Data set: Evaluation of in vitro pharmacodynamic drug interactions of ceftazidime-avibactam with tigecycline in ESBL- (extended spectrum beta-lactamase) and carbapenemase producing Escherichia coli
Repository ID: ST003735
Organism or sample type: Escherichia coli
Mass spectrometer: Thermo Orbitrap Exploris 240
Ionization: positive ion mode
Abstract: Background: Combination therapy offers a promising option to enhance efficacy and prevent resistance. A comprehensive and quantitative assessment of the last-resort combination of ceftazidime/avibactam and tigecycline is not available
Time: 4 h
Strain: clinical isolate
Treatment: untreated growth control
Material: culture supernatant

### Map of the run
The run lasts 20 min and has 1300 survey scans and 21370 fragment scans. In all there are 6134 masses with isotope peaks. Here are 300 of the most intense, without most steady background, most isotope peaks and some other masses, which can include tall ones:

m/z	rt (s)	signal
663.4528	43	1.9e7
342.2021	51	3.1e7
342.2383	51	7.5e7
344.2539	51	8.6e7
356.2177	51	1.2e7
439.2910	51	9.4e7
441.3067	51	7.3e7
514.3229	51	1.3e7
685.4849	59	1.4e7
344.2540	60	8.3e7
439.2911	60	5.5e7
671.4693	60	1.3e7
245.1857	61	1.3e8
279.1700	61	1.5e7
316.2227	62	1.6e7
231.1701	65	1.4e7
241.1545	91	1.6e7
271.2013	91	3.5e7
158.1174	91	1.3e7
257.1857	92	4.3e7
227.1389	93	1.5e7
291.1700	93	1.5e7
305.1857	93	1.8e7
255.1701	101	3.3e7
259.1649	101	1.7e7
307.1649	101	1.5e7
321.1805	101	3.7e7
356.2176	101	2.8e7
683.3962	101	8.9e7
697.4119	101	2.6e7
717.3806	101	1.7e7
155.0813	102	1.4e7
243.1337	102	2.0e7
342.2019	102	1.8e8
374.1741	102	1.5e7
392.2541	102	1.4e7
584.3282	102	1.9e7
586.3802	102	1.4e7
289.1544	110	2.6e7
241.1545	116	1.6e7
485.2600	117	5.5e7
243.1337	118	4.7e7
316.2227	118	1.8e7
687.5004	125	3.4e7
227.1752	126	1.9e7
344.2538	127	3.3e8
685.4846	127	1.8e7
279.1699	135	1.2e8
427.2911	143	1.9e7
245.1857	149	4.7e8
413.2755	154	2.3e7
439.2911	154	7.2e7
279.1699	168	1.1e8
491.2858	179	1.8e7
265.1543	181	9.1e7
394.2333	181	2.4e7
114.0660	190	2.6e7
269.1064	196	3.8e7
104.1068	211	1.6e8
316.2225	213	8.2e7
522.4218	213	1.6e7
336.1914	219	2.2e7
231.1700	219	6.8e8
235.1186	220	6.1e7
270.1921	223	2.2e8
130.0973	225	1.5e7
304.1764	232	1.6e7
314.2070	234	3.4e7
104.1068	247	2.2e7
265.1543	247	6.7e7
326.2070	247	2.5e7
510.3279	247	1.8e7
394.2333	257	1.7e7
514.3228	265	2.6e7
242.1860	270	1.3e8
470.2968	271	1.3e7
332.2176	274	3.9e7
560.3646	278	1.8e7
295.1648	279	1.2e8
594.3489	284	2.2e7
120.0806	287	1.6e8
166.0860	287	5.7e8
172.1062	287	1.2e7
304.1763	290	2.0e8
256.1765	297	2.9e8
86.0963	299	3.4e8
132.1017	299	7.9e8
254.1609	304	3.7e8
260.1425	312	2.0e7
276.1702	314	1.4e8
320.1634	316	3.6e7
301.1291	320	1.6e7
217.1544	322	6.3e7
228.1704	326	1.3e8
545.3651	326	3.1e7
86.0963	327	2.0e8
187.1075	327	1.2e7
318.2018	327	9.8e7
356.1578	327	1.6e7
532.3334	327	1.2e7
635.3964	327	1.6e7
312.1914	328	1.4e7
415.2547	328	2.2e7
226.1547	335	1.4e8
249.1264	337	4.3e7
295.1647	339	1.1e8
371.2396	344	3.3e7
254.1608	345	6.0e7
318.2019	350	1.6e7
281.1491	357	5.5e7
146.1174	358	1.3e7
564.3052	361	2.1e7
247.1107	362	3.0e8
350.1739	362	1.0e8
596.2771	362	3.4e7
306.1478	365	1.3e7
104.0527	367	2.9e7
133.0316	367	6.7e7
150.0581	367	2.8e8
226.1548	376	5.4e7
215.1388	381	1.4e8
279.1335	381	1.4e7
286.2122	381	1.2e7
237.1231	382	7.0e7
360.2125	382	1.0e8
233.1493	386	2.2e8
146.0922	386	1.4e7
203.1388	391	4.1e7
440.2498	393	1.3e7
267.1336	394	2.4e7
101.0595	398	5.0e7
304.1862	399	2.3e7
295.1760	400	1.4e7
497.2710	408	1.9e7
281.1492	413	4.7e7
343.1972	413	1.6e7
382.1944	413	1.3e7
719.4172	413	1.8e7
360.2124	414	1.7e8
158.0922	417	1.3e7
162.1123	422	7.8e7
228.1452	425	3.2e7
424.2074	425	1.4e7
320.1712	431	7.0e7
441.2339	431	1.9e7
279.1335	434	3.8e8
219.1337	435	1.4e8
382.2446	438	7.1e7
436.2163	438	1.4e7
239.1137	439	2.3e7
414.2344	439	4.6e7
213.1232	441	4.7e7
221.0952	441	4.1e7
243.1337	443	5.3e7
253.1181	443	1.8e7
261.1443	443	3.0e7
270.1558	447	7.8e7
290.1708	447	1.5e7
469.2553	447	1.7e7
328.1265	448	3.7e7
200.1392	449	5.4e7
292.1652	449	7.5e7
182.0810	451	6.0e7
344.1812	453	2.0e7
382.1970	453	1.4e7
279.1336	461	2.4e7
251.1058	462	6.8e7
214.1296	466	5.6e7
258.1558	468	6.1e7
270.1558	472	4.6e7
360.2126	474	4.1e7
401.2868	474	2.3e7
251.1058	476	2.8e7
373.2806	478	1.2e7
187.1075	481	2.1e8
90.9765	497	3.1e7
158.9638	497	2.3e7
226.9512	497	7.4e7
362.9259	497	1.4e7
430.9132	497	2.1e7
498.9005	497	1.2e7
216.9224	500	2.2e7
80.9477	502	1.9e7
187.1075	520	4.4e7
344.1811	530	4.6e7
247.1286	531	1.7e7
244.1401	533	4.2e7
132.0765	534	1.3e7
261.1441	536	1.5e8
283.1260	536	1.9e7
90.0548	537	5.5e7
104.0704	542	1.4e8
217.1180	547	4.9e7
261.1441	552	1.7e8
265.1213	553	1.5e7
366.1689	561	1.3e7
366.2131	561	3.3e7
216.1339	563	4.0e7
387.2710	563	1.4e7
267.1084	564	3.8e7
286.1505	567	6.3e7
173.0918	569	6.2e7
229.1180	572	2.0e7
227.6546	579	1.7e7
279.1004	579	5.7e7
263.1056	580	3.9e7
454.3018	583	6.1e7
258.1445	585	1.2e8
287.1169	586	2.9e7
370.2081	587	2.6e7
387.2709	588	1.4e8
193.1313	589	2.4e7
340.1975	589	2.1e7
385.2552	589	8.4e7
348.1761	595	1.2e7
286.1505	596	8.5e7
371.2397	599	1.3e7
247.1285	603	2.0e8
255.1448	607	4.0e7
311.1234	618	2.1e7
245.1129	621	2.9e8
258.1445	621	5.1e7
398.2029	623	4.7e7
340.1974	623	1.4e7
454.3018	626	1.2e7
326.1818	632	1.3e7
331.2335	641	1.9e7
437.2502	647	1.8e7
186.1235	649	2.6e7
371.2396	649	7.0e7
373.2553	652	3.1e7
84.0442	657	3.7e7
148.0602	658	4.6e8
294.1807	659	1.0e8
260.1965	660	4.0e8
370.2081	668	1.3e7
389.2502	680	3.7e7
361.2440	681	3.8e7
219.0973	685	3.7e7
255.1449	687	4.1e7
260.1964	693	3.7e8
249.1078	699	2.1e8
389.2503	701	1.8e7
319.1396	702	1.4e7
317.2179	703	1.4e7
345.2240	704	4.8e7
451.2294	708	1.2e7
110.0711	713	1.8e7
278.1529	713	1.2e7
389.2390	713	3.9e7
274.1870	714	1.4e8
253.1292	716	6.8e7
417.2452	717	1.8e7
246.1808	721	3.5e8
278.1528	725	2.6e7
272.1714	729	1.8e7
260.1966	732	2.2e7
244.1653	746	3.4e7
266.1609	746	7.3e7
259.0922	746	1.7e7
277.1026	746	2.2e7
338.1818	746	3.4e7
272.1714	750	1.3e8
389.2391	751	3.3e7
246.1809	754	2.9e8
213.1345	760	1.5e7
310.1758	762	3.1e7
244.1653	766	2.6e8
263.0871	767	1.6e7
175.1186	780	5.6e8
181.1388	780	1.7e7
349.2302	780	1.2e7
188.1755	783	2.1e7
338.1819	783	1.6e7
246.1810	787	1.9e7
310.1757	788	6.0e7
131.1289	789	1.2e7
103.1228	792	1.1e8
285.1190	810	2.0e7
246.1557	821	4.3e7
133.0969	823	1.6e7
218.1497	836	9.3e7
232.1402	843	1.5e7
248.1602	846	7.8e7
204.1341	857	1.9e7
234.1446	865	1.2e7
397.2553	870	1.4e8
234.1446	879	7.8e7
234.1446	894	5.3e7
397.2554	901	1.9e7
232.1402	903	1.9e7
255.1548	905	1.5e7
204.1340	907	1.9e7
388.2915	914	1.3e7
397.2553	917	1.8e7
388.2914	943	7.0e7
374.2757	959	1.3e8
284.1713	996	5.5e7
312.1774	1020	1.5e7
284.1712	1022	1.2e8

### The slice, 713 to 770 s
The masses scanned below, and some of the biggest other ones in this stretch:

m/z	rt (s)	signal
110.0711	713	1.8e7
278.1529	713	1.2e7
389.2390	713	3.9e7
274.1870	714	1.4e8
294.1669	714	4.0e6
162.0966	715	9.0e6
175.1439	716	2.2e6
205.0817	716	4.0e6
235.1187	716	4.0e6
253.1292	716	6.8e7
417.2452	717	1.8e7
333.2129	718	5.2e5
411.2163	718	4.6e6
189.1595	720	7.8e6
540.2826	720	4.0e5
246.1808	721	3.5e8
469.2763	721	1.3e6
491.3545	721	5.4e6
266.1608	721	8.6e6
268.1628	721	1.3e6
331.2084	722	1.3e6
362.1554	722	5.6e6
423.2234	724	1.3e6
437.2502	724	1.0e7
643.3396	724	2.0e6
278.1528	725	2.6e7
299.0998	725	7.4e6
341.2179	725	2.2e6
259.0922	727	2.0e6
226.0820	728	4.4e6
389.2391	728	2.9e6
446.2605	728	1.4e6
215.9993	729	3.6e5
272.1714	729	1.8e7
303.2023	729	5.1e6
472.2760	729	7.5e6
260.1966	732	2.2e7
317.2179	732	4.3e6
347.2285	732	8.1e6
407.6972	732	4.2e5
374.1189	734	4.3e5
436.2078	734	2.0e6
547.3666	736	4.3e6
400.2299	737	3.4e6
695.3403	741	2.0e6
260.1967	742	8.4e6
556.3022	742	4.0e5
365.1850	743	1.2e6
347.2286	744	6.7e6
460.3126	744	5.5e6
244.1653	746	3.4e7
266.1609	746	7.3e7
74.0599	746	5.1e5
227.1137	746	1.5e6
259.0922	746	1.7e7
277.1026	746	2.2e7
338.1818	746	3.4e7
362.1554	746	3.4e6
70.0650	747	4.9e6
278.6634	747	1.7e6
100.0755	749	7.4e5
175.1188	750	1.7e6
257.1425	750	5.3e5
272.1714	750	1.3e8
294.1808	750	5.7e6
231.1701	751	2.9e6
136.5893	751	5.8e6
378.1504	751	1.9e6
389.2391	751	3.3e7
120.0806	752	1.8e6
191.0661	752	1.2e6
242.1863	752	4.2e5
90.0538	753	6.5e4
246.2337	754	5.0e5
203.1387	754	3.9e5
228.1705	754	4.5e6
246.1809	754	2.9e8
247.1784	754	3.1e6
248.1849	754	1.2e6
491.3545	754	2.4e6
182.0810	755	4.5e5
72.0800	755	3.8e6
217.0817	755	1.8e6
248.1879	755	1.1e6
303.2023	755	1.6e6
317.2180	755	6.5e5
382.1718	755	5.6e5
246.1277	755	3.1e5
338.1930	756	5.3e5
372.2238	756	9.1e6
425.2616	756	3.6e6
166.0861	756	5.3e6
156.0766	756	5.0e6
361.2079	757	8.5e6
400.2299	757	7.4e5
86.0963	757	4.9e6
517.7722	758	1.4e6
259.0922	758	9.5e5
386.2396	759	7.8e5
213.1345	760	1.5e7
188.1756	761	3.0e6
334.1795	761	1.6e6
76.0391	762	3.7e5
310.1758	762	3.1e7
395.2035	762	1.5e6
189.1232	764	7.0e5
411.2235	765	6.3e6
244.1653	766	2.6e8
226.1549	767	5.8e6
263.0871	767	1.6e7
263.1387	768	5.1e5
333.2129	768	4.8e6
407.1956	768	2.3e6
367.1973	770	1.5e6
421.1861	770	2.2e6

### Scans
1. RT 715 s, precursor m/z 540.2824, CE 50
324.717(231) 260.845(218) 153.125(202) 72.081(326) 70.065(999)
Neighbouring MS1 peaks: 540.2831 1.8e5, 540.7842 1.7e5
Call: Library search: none. Formula: undetermined. Fragments with one fitting formula: 72.081 C4H10N+, 70.065 C4H8N+. Possible markers: 70.065 (proline immonium).

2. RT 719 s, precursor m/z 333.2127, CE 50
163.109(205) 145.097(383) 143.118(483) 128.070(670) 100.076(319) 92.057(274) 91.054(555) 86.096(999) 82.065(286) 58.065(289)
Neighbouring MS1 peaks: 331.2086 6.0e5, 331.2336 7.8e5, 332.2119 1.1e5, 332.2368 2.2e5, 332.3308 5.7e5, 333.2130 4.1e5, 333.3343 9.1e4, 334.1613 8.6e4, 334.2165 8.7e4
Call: Assigned product ions: 128.070 C6H10NO2+, 86.096 C5H12N+. Best ion formula, uncertain: C14H29N4O5+. (p = 0.53)

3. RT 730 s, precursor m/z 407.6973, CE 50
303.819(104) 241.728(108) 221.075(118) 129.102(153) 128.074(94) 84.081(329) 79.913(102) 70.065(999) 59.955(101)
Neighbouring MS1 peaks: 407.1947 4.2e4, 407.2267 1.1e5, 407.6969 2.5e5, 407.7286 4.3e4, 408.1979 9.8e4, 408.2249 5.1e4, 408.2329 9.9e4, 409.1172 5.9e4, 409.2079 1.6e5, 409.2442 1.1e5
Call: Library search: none. Formula: undetermined. Fragments with one fitting formula: 129.102 C6H13N2O+, 84.081 C5H10N+, 70.065 C4H8N+. Possible markers: 84.081 (lysine or pipecolate immonium), 70.065 (proline immonium).

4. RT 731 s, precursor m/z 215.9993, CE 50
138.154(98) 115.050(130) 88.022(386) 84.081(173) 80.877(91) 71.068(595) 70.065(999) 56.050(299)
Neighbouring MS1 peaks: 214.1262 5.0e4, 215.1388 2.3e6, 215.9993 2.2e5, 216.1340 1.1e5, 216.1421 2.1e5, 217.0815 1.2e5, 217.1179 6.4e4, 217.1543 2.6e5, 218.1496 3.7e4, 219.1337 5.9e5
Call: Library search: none. Formula: undetermined. The spectrum may be mixed.

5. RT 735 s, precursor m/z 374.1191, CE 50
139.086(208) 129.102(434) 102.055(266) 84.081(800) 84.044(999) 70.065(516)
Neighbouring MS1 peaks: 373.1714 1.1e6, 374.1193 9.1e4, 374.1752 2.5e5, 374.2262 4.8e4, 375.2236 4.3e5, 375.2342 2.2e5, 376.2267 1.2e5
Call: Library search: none. Tentative formulas, best first: C14H20N3O9+ 0.92. If right, neutral C14H19N3O9, [M+H]+. Assuming C14H20N3O9+: assigned ions: 139.086 C7H11N2O+, 129.102 C6H13N2O+, 102.055 C4H8NO2+, 84.081 C5H10N+, 84.044 C4H6NO+, 70.065 C4H8N+. The spectrum may be mixed.

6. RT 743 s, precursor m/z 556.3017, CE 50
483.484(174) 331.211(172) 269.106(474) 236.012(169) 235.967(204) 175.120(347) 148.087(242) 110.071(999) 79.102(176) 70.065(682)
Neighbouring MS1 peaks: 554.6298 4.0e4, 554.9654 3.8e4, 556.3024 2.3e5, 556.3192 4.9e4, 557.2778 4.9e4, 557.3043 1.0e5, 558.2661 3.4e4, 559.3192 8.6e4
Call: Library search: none. Formula: undetermined. Fragments with one fitting formula: 148.087 C8H10N3+, 110.071 C5H8N3+, 70.065 C4H8N+. Possible markers: 110.071 (histidine immonium), 70.065 (proline immonium).

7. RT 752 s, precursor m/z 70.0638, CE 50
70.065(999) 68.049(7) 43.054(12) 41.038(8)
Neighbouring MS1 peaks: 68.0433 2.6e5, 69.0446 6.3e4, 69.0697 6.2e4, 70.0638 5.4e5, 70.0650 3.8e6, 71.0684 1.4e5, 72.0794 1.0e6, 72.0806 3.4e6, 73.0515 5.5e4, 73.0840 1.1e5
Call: Assigned ions: 43.054 C3H7+, 41.038 C3H5+. Best ion formula, uncertain: C4H8N+. (p = 0.88)

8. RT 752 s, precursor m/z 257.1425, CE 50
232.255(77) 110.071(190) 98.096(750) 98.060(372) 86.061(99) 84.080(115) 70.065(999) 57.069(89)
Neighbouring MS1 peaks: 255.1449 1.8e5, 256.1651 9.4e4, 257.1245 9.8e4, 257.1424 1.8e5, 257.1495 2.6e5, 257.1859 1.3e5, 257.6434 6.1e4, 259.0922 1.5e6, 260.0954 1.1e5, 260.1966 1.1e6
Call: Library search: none. Tentative formulas, best first: C11H21N4OS+ 0.74. If right, neutral C11H20N4OS, [M+H]+. Assuming C11H21N4OS+: assigned ions: 98.096 C6H12N+, 98.060 C5H8NO+, 70.065 C4H8N+. The spectrum may be mixed.

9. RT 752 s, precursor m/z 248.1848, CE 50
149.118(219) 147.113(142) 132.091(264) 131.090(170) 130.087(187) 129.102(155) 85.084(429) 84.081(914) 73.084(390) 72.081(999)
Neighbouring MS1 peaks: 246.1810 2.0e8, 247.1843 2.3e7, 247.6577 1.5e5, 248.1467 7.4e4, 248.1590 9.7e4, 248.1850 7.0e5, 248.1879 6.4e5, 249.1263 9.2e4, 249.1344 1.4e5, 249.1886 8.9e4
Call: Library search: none. Formula: undetermined. Fragments with one fitting formula: 84.081 C5H10N+, 72.081 C4H10N+. Possible markers: 84.081 (lysine or pipecolate immonium). The spectrum may be mixed.

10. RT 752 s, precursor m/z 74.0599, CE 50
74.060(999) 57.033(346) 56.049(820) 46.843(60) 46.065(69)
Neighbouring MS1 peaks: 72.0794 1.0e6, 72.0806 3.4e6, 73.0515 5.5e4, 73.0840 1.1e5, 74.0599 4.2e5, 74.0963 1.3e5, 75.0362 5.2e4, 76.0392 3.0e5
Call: Peaks explained: 57.033 C3H5O+, 56.049 C3H6N+, 46.065 C2H8N+. Likely formula C3H7NO ([M+H]+, ion C3H8NO+). (p = 0.89).
Candidates for C3H7NO [M+H]+, with the chance of each: Aminoacetone, CC(=O)CN (39%) | Propanamide, CCC(N)=O (9%) | 2-aminoprop-2-en-1-ol, C=C(N)CO (3%) | none of these (49%)

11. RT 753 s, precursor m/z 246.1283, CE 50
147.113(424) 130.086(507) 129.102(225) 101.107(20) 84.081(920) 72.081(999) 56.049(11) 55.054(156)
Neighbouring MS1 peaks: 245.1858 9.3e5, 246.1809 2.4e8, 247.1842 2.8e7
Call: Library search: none. Formula: undetermined. Fragments with one fitting formula: 147.113 C6H15N2O2+, 130.086 C6H12NO2+, 129.102 C6H13N2O+, 84.081 C5H10N+, 72.081 C4H10N+. Possible markers: 84.081 (lysine or pipecolate immonium). The spectrum may be mixed.

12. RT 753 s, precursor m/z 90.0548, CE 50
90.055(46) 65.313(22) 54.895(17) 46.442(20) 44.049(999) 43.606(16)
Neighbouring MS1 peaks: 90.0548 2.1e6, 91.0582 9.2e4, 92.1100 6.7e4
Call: Likely formula C3H7NO2 ([M+H]+, ion C3H8NO2+). This scan alone may not settle the call. (p = 0.71).
Candidates for C3H7NO2 [M+H]+, with the chance of each: beta-Alanine, NCCC(=O)O (15%) | Alanine, CC(N)C(=O)O (4%) | none of these (81%)

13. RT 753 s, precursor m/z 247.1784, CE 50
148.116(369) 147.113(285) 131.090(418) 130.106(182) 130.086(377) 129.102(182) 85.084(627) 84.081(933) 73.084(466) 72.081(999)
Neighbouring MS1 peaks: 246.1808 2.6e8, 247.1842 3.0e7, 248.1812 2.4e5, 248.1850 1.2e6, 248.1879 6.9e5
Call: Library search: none. Formula: undetermined. Fragments with one fitting formula: 130.086 C6H12NO2+, 129.102 C6H13N2O+, 84.081 C5H10N+, 72.081 C4H10N+. Possible markers: 84.081 (lysine or pipecolate immonium). The spectrum may be mixed.

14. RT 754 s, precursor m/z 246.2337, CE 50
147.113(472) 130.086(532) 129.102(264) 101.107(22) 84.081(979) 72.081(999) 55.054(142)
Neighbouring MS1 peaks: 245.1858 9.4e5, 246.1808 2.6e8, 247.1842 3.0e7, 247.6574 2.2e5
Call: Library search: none. Formula: undetermined. The spectrum may be mixed.

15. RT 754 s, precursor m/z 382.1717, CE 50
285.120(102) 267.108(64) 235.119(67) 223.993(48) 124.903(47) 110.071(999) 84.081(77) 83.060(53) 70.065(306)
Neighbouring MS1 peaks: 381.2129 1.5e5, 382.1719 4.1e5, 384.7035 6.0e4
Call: Fragment formulas: 267.108 C11H15N4O4+, 235.119 C11H15N4O2+, 110.071 C5H8N3+, 84.081 C5H10N+, 83.060 C4H7N2+, 70.065 C4H8N+. Tentatively O=C(O)CCC(NC(=O)C(Cc1cnc[nH]1)NC(=O)C1CCCN1)C(=O)O or a related isomer (C16H23N5O6, [M+H]+). (p = 0.65) Likely class: Polypeptides.

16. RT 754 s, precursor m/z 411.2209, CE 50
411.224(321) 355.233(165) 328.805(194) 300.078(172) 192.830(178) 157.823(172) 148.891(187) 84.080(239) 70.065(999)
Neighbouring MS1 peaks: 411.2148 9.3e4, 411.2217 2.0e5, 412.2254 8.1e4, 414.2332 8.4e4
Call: Likely formula C17H32N4O6 ([M+Na]+, ion C17H32N4NaO6+). (p = 0.93) Likely class: Polypeptides. This ion alone may not settle the call.

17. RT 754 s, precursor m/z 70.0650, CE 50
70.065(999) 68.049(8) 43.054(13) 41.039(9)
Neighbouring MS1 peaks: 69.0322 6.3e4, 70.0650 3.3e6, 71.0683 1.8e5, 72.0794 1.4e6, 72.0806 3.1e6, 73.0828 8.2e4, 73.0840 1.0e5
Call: Fragments: 43.054 C3H7+, 41.039 C3H5+. Composition C4H8N+; not identified further. (p = 0.99)

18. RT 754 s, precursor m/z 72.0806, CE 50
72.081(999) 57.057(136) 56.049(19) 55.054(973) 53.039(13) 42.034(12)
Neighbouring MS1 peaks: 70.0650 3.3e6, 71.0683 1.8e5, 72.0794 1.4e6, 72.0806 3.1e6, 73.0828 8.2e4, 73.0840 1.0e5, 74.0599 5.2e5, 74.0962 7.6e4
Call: Composition C4H10N+; not identified further. May be an in-source fragment. (p = 1.00)

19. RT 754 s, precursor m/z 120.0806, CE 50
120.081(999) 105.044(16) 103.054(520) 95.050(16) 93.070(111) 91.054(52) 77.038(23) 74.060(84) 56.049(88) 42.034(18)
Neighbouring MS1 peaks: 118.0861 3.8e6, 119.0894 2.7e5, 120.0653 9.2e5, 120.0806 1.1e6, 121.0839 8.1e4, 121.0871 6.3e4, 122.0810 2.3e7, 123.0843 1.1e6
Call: Peaks explained: 103.054 C8H7+, 93.070 C7H9+, 56.049 C3H6N+. Composition C8H10N+; not identified further. May be an in-source fragment. (p = 1.00)

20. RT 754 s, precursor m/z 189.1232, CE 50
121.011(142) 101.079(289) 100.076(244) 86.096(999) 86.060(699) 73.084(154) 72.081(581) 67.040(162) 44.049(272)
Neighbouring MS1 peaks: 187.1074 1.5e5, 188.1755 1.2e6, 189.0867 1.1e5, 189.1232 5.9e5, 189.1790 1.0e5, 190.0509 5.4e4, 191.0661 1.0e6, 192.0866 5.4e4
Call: Fragments: 86.096 C5H12N+, 86.060 C4H8NO+, 72.081 C4H10N+, 44.049 C2H6N+. Composition C8H17N2O3+; not identified further. May be an in-source fragment. (p = 1.00)

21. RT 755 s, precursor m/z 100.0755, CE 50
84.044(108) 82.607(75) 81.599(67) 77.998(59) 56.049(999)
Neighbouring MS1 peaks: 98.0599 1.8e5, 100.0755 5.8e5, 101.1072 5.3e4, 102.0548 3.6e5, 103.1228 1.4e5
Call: Fragments: 84.044 C4H6NO+, 56.049 C3H6N+. Composition C5H10NO+; not identified further. (p = 0.99)

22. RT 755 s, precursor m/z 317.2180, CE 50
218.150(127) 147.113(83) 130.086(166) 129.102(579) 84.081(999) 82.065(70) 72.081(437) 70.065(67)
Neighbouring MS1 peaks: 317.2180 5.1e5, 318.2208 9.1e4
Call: Fragment formulas: 130.086 C6H12NO2+, 129.102 C6H13N2O+, 84.081 C5H10N+, 72.081 C4H10N+. Likely formula C14H28N4O4 ([M+H]+, ion C14H29N4O4+). (p = 0.98). Likely class: Polypeptides.
Candidates for C14H28N4O4 [M+H]+, with the chance of each: alanylvalyllysine, CC(N)C(=O)NC(C(=O)NC(CCCCN)C(=O)O)C(C)C (15%) | none of these (85%)

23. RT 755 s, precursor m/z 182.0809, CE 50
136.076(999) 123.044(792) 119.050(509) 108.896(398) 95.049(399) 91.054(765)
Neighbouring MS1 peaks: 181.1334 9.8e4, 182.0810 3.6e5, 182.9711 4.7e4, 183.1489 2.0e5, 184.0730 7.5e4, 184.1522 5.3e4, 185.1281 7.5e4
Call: Losses: CH2O2 (formic acid (or H2O + CO)) to 136.076. Characteristic ions: 136.076 tyrosine immonium. Putatively Tyrosine (C9H11NO3, [M+H]+): NC(Cc1ccc(O)cc1)C(=O)O

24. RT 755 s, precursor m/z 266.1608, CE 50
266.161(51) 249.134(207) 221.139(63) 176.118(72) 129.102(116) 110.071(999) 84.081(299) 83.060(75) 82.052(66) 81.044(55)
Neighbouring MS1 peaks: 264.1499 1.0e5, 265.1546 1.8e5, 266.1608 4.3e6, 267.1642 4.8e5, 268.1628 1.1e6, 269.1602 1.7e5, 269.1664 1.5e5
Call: Peaks explained: 249.134 C12H17N4O2+, 129.102 C6H13N2O+, 110.071 C5H8N3+, 84.081 C5H10N+. Composition C12H20N5O2+; not identified further. (p = 0.95) Likely class: Carboxylic acids and derivatives.

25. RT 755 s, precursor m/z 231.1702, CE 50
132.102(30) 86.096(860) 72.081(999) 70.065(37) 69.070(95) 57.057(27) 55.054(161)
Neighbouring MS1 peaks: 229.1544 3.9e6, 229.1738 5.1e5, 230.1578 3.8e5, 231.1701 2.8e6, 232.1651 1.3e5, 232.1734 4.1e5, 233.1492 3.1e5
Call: Assigned product ions: 86.096 C5H12N+, 72.081 C4H10N+. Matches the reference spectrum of ValylIsoleucine. Formula C11H22N2O3, ion [M+H]+, structure CCC(C)C(NC(=O)C(N)C(C)C)C(=O)O. Isomers are not excluded. Compound class: Carboxylic acids and derivatives.

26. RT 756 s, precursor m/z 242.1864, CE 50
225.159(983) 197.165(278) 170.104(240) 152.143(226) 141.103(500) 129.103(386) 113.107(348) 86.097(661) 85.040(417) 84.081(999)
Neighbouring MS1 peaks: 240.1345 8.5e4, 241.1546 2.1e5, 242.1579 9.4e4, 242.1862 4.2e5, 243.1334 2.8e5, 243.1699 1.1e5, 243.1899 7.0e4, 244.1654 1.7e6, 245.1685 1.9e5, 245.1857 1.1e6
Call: Assigned product ions: 225.159 C12H21N2O2+, 86.097 C5H12N+, 84.081 C5H10N+. Likely formula C12H23N3O2 ([M+H]+, ion C12H24N3O2+). (p = 0.74).
Candidates for C12H23N3O2 [M+H]+, with the chance of each: 3-(4-aminobutyl)-6-(2-methylpropyl)piperazine-2,5-dione, CC(C)CC1NC(=O)C(CCCCN)NC1=O (24%) | 3-(4-aminobutyl)-6-[(2S)-butan-2-yl]piperazine-2,5-dione, CCC(C)C1NC(=O)C(CCCCN)NC1=O (in silico) (4%) | none of these (72%)

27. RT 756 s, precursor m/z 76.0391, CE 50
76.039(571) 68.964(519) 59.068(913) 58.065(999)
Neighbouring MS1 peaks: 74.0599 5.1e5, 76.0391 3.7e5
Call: Best ion formula, uncertain: C2H6NO2+. Much of the strong signal is not assigned to this ion.

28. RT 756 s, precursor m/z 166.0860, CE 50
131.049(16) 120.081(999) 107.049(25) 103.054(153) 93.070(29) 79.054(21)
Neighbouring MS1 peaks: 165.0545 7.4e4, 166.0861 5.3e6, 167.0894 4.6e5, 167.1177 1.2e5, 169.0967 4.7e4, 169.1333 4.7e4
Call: Fragment formulas: 131.049 C9H7O+, 120.081 C8H10N+, 107.049 C7H7O+, 103.054 C8H7+, 93.070 C7H9+, 79.054 C6H7+. Level 2: Phenylalanine | C9H11NO2 | [M+H]+ | NC(Cc1ccccc1)C(=O)O

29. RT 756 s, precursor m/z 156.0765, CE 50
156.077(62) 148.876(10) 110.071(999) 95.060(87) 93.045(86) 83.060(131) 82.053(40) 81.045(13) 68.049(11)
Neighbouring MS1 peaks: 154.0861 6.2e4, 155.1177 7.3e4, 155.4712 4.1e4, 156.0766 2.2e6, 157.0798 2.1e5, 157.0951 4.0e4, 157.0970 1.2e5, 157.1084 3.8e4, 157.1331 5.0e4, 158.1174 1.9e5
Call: Fragments: 110.071 C5H8N3+, 95.060 C5H7N2+, 83.060 C4H7N2+. Neutral formula C6H9N3O2 ([M+H]+); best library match histidine, SMILES NC(Cc1cnc[nH]1)C(=O)O. (Organic acids and derivatives / Carboxylic acids and derivatives)

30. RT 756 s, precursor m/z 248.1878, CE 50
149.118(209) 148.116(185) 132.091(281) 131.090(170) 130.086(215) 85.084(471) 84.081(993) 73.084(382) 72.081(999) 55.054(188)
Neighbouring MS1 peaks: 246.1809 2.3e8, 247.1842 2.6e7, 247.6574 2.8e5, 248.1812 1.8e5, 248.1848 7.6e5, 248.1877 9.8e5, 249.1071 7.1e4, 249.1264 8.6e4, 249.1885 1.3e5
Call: Likely formula C11H23N3O3 ([M+H]+, ion C11H24N3O3+). The selected precursor is its M+2 isotope peak. (p = 0.75) The spectrum may be mixed.

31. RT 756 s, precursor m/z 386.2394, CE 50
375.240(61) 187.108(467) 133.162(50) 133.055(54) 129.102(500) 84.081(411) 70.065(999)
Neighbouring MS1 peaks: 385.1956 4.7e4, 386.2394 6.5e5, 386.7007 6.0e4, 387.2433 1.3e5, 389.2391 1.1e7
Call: Peaks explained: 129.102 C6H13N2O+, 70.065 C4H8N+. Likely formula C17H31N5O5 ([M+H]+, ion C17H32N5O5+). (p = 0.99).
Candidates for C17H31N5O5 [M+H]+, with the chance of each: CC(NC(=O)C1CCCN1C(=O)C(C)NC(=O)C(N)CCCCN)C(=O)O (in silico) (14%) | CC(N)C(=O)NC(CCCCN)C(=O)N1CCCC1C(=O)NC(C)C(=O)O (in silico) (3%) | none of these (83%)

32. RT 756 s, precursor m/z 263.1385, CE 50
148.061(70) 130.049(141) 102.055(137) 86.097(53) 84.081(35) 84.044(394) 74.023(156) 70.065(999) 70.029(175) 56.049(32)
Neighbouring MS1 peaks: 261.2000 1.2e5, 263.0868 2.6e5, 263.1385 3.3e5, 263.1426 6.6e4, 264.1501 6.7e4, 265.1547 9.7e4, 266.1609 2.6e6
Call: Assigned ions: 84.044 C4H6NO+, 70.065 C4H8N+, 70.029 C3H4NO+. Composition C14H19N2O3+; not identified further. May be an in-source fragment. (p = 0.99)

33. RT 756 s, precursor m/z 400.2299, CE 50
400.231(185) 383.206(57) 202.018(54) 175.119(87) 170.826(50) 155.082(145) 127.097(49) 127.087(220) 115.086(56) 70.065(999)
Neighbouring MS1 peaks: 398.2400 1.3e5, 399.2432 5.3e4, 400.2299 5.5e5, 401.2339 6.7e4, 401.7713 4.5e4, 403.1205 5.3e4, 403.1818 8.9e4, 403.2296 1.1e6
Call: Fragment formulas: 175.119 C6H15N4O2+, 155.082 C7H11N2O2+, 127.097 C5H11N4+, 127.087 C6H11N2O+, 115.086 C5H11N2O+, 70.065 C4H8N+. Likely formula C16H29N7O5 ([M+H]+, ion C16H30N7O5+). (p = 0.97)

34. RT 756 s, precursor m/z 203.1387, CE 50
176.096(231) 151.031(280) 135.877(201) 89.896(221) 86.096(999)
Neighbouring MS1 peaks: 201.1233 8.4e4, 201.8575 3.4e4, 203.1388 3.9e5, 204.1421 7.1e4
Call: Composition C9H19N2O3+; not identified further. (p = 0.94). Likely class: Carboxylic acids and derivatives.
Candidates for C9H18N2O3 [M+H]+, with the chance of each: Leu-ala, CC(C)CC(N)C(=O)NC(C)C(=O)O (42%) | Ala-Ile, CCC(C)C(NC(=O)C(C)N)C(=O)O (3%) | none of these (55%)

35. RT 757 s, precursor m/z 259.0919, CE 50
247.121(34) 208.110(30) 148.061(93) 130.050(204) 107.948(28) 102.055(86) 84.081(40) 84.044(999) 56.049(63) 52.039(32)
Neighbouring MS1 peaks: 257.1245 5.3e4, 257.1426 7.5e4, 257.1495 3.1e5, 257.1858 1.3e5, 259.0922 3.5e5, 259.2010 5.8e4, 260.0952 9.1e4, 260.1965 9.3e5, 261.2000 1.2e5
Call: Assigned product ions: 148.061 C5H10NO4+, 130.050 C5H8NO3+, 102.055 C4H8NO2+, 84.044 C4H6NO+, 56.049 C3H6N+. Composition C10H15N2O6+; not identified further. (p = 1.00) Likely class: Carboxylic acids and derivatives.

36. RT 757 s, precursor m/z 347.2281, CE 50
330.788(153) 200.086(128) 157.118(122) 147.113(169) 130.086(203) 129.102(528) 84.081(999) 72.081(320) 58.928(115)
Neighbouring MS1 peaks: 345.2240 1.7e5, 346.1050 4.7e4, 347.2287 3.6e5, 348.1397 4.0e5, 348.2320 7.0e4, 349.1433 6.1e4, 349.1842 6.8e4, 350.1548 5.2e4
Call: Assigned product ions: 129.102 C6H13N2O+, 84.081 C5H10N+, 72.081 C4H10N+. Likely formula C15H30N4O5 ([M+H]+, ion C15H31N4O5+). (p = 0.93). Likely class: Polypeptides.
Candidates for C15H30N4O5 [M+H]+, with the chance of each: threonylvalyllysine, CC(C)C(NC(=O)C(N)C(C)O)C(=O)NC(CCCCN)C(=O)O (49%) | none of these (51%)

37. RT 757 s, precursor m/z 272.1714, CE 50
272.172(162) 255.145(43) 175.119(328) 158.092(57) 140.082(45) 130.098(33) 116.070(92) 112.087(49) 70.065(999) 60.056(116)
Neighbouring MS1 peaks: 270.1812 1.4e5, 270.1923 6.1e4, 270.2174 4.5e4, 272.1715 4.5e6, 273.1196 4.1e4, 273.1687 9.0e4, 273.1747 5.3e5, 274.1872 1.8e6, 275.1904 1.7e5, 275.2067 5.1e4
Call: Assigned ions: 175.119 C6H15N4O2+, 116.070 C5H10NO2+, 70.065 C4H8N+. Likely formula C11H21N5O3 ([M+H]+, ion C11H22N5O3+). (p = 0.98).
Candidates for C11H21N5O3 [M+H]+, with the chance of each: NC(N)=NCCCC(N)C(=O)N1CCCC1C(=O)O (40%) | Prolylarginine, N=C(N)NCCCC(NC(=O)C1CCCN1)C(=O)O (7%) | none of these (53%)

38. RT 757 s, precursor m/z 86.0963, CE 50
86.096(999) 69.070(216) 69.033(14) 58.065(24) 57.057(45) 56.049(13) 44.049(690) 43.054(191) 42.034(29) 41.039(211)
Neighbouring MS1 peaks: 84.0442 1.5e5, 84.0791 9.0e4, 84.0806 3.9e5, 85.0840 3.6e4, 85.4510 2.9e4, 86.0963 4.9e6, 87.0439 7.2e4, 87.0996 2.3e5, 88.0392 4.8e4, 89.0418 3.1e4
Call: Fragments: 69.070 C5H9+, 44.049 C2H6N+. Composition C5H12N+; not identified further. (p = 1.00)

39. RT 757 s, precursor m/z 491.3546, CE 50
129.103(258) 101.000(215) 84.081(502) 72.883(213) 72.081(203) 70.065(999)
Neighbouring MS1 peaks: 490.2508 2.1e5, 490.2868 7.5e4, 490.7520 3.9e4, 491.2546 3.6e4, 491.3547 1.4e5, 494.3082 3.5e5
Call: Likely formula C11H23N3O3 ([2M+H]+, ion C22H47N6O6+). (p = 0.87) Likely class: Carboxylic acids and derivatives. This ion alone may not settle the call.

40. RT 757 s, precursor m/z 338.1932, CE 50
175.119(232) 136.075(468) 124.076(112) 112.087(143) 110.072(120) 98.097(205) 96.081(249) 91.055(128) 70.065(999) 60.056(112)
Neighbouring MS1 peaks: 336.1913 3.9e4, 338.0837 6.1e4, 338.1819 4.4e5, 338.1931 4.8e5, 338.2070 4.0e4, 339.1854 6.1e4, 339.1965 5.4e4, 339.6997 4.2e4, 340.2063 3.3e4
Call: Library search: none. Tentative formulas, best first: C14H24N7O3+ 0.22; C16H29NNaO5+ 0.10. Fragments with one fitting formula: 136.075 C8H10NO+, 112.087 C5H10N3+, 98.097 C6H12N+, 96.081 C6H10N+, 70.065 C4H8N+. Possible markers: 136.075 (tyrosine immonium), 70.065 (proline immonium). The spectrum may be mixed.

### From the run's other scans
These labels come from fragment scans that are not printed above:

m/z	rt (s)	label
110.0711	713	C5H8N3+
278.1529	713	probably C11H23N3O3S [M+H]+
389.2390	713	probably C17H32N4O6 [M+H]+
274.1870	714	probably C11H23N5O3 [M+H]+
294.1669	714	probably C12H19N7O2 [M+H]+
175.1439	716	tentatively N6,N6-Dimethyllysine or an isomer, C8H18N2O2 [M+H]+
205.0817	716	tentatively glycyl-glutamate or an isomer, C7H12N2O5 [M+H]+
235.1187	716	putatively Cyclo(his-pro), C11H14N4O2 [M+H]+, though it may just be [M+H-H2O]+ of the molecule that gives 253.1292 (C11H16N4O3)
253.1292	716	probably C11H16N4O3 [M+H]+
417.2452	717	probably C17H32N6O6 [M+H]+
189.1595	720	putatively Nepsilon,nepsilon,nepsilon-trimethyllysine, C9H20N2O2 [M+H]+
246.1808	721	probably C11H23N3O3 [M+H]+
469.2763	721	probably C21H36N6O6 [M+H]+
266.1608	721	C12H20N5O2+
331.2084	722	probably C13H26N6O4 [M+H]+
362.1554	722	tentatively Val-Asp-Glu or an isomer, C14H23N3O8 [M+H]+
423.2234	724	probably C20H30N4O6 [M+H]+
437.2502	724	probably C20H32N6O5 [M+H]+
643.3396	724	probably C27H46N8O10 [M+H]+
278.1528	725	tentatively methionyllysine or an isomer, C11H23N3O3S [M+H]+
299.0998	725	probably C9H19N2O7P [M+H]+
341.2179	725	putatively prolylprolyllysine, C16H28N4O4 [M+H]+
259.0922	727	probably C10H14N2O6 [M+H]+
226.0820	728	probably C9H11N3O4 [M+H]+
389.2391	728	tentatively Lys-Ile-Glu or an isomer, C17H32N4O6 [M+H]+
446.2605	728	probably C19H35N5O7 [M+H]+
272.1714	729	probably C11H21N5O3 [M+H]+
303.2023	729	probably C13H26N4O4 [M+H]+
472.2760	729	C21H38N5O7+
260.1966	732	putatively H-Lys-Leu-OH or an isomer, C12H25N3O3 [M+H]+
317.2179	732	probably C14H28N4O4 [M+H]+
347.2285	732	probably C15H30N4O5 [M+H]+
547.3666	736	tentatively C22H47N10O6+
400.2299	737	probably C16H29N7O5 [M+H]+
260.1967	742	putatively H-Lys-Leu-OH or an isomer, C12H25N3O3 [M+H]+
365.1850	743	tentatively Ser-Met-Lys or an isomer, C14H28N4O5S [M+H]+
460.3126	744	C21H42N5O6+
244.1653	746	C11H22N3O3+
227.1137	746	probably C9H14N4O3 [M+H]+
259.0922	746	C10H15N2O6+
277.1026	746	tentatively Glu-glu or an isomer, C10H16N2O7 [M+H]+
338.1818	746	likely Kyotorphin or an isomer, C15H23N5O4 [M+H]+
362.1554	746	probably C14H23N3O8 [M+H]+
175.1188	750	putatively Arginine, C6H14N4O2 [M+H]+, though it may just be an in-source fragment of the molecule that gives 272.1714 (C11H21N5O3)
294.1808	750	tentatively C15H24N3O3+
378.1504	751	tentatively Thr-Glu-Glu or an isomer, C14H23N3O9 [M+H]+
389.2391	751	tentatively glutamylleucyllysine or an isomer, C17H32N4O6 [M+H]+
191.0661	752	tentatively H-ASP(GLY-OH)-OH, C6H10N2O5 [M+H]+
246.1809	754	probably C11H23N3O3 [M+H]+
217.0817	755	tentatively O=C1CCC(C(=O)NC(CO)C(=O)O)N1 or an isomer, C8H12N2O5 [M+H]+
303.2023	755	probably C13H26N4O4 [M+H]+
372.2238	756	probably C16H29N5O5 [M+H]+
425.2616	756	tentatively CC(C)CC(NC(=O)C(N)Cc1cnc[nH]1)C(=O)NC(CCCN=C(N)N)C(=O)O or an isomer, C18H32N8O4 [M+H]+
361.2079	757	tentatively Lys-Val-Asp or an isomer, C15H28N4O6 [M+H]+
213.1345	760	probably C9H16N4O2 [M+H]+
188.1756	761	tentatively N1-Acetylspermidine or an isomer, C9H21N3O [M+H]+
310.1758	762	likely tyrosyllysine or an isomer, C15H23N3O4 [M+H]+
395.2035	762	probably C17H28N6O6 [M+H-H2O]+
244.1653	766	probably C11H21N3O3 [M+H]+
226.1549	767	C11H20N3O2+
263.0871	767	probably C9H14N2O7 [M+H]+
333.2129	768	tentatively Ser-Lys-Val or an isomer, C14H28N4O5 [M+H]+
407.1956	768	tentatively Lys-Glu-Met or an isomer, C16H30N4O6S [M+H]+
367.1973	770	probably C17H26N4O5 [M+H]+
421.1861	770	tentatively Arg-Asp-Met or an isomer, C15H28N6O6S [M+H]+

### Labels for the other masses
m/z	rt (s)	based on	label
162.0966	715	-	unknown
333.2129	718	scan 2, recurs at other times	tentatively C14H29N4O5+ (perhaps background, or a peak's tail)
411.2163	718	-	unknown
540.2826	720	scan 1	unknown
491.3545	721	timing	probably [2M+H]+ of the molecule that gives 246.1808 (C11H23N3O3)
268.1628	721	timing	probably [M+Na]+ of the molecule that gives 246.1808 (C11H23N3O3)
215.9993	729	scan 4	unknown
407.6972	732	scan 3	unknown
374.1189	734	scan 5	unknown
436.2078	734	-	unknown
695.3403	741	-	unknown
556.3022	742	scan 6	unknown
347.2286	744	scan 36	probably C15H30N4O5 [M+H]+
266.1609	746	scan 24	C12H20N5O2+
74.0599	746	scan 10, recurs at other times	probably C3H7NO [M+H]+ (perhaps background, or a peak's tail)
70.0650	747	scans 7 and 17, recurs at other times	tentatively C4H8N+ (perhaps background, or a peak's tail)
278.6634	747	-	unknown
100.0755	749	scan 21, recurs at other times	C5H10NO+ (perhaps background, or a peak's tail)
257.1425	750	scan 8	unknown
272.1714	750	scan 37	probably C11H21N5O3 [M+H]+
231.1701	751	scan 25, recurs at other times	putatively ValylIsoleucine or an isomer, C11H22N2O3 [M+H]+ (perhaps background, or a peak's tail)
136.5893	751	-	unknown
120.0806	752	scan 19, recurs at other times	C8H10N+ (perhaps background, or a peak's tail)
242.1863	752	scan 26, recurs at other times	probably C12H23N3O2 [M+H]+ (perhaps background, or a peak's tail)
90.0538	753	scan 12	probably C3H7NO2 [M+H]+
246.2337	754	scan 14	unknown
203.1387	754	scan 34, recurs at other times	C9H19N2O3+ (perhaps background, or a peak's tail)
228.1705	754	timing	probably [M+H-H2O]+ of the molecule that gives 246.1809 (C11H23N3O3)
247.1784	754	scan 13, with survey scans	probably an isotope peak of 246.1809
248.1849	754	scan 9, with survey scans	probably an isotope peak of 246.1809
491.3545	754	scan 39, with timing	probably [2M+H]+ of the molecule that gives 246.1809 (C11H23N3O3)
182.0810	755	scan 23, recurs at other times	putatively Tyrosine, C9H11NO3 [M+H]+ (perhaps background, or a peak's tail)
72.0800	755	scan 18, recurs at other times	C4H10N+ (perhaps background, or a peak's tail)
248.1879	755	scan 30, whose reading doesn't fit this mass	unknown
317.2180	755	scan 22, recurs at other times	probably C14H28N4O4 [M+H]+ (perhaps background, or a peak's tail)
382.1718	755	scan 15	tentatively O=C(O)CCC(NC(=O)C(Cc1cnc[nH]1)NC(=O)C1CCCN1)C(=O)O or an isomer, C16H23N5O6 [M+H]+
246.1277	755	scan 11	unknown
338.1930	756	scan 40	unknown
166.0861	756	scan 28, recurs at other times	putatively Phenylalanine, C9H11NO2 [M+H]+ (perhaps background, or a peak's tail)
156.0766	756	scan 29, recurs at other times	putatively histidine, C6H9N3O2 [M+H]+ (perhaps background, or a peak's tail)
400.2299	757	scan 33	probably C16H29N7O5 [M+H]+
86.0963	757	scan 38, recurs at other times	C5H12N+ (perhaps background, or a peak's tail)
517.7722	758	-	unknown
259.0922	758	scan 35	C10H15N2O6+
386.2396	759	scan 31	probably C17H31N5O5 [M+H]+
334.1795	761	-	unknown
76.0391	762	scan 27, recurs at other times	tentatively C2H6NO2+ (the spectrum may be mixed) (perhaps background, or a peak's tail)
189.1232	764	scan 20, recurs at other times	C8H17N2O3+ (perhaps background, or a peak's tail)
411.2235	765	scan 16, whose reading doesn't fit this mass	unknown
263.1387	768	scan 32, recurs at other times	C14H19N2O3+ (perhaps background, or a peak's tail)

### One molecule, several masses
- At 721 s, 3 masses probably come from one molecule, C11H23N3O3: 246.1808 [M+H]+, 268.1628 [M+Na]+ and 491.3545 [2M+H]+.
- At 754 s, 3 masses probably come from one molecule, C11H23N3O3: 246.1809 [M+H]+, 228.1705 [M+H-H2O]+ and 491.3545 [2M+H]+.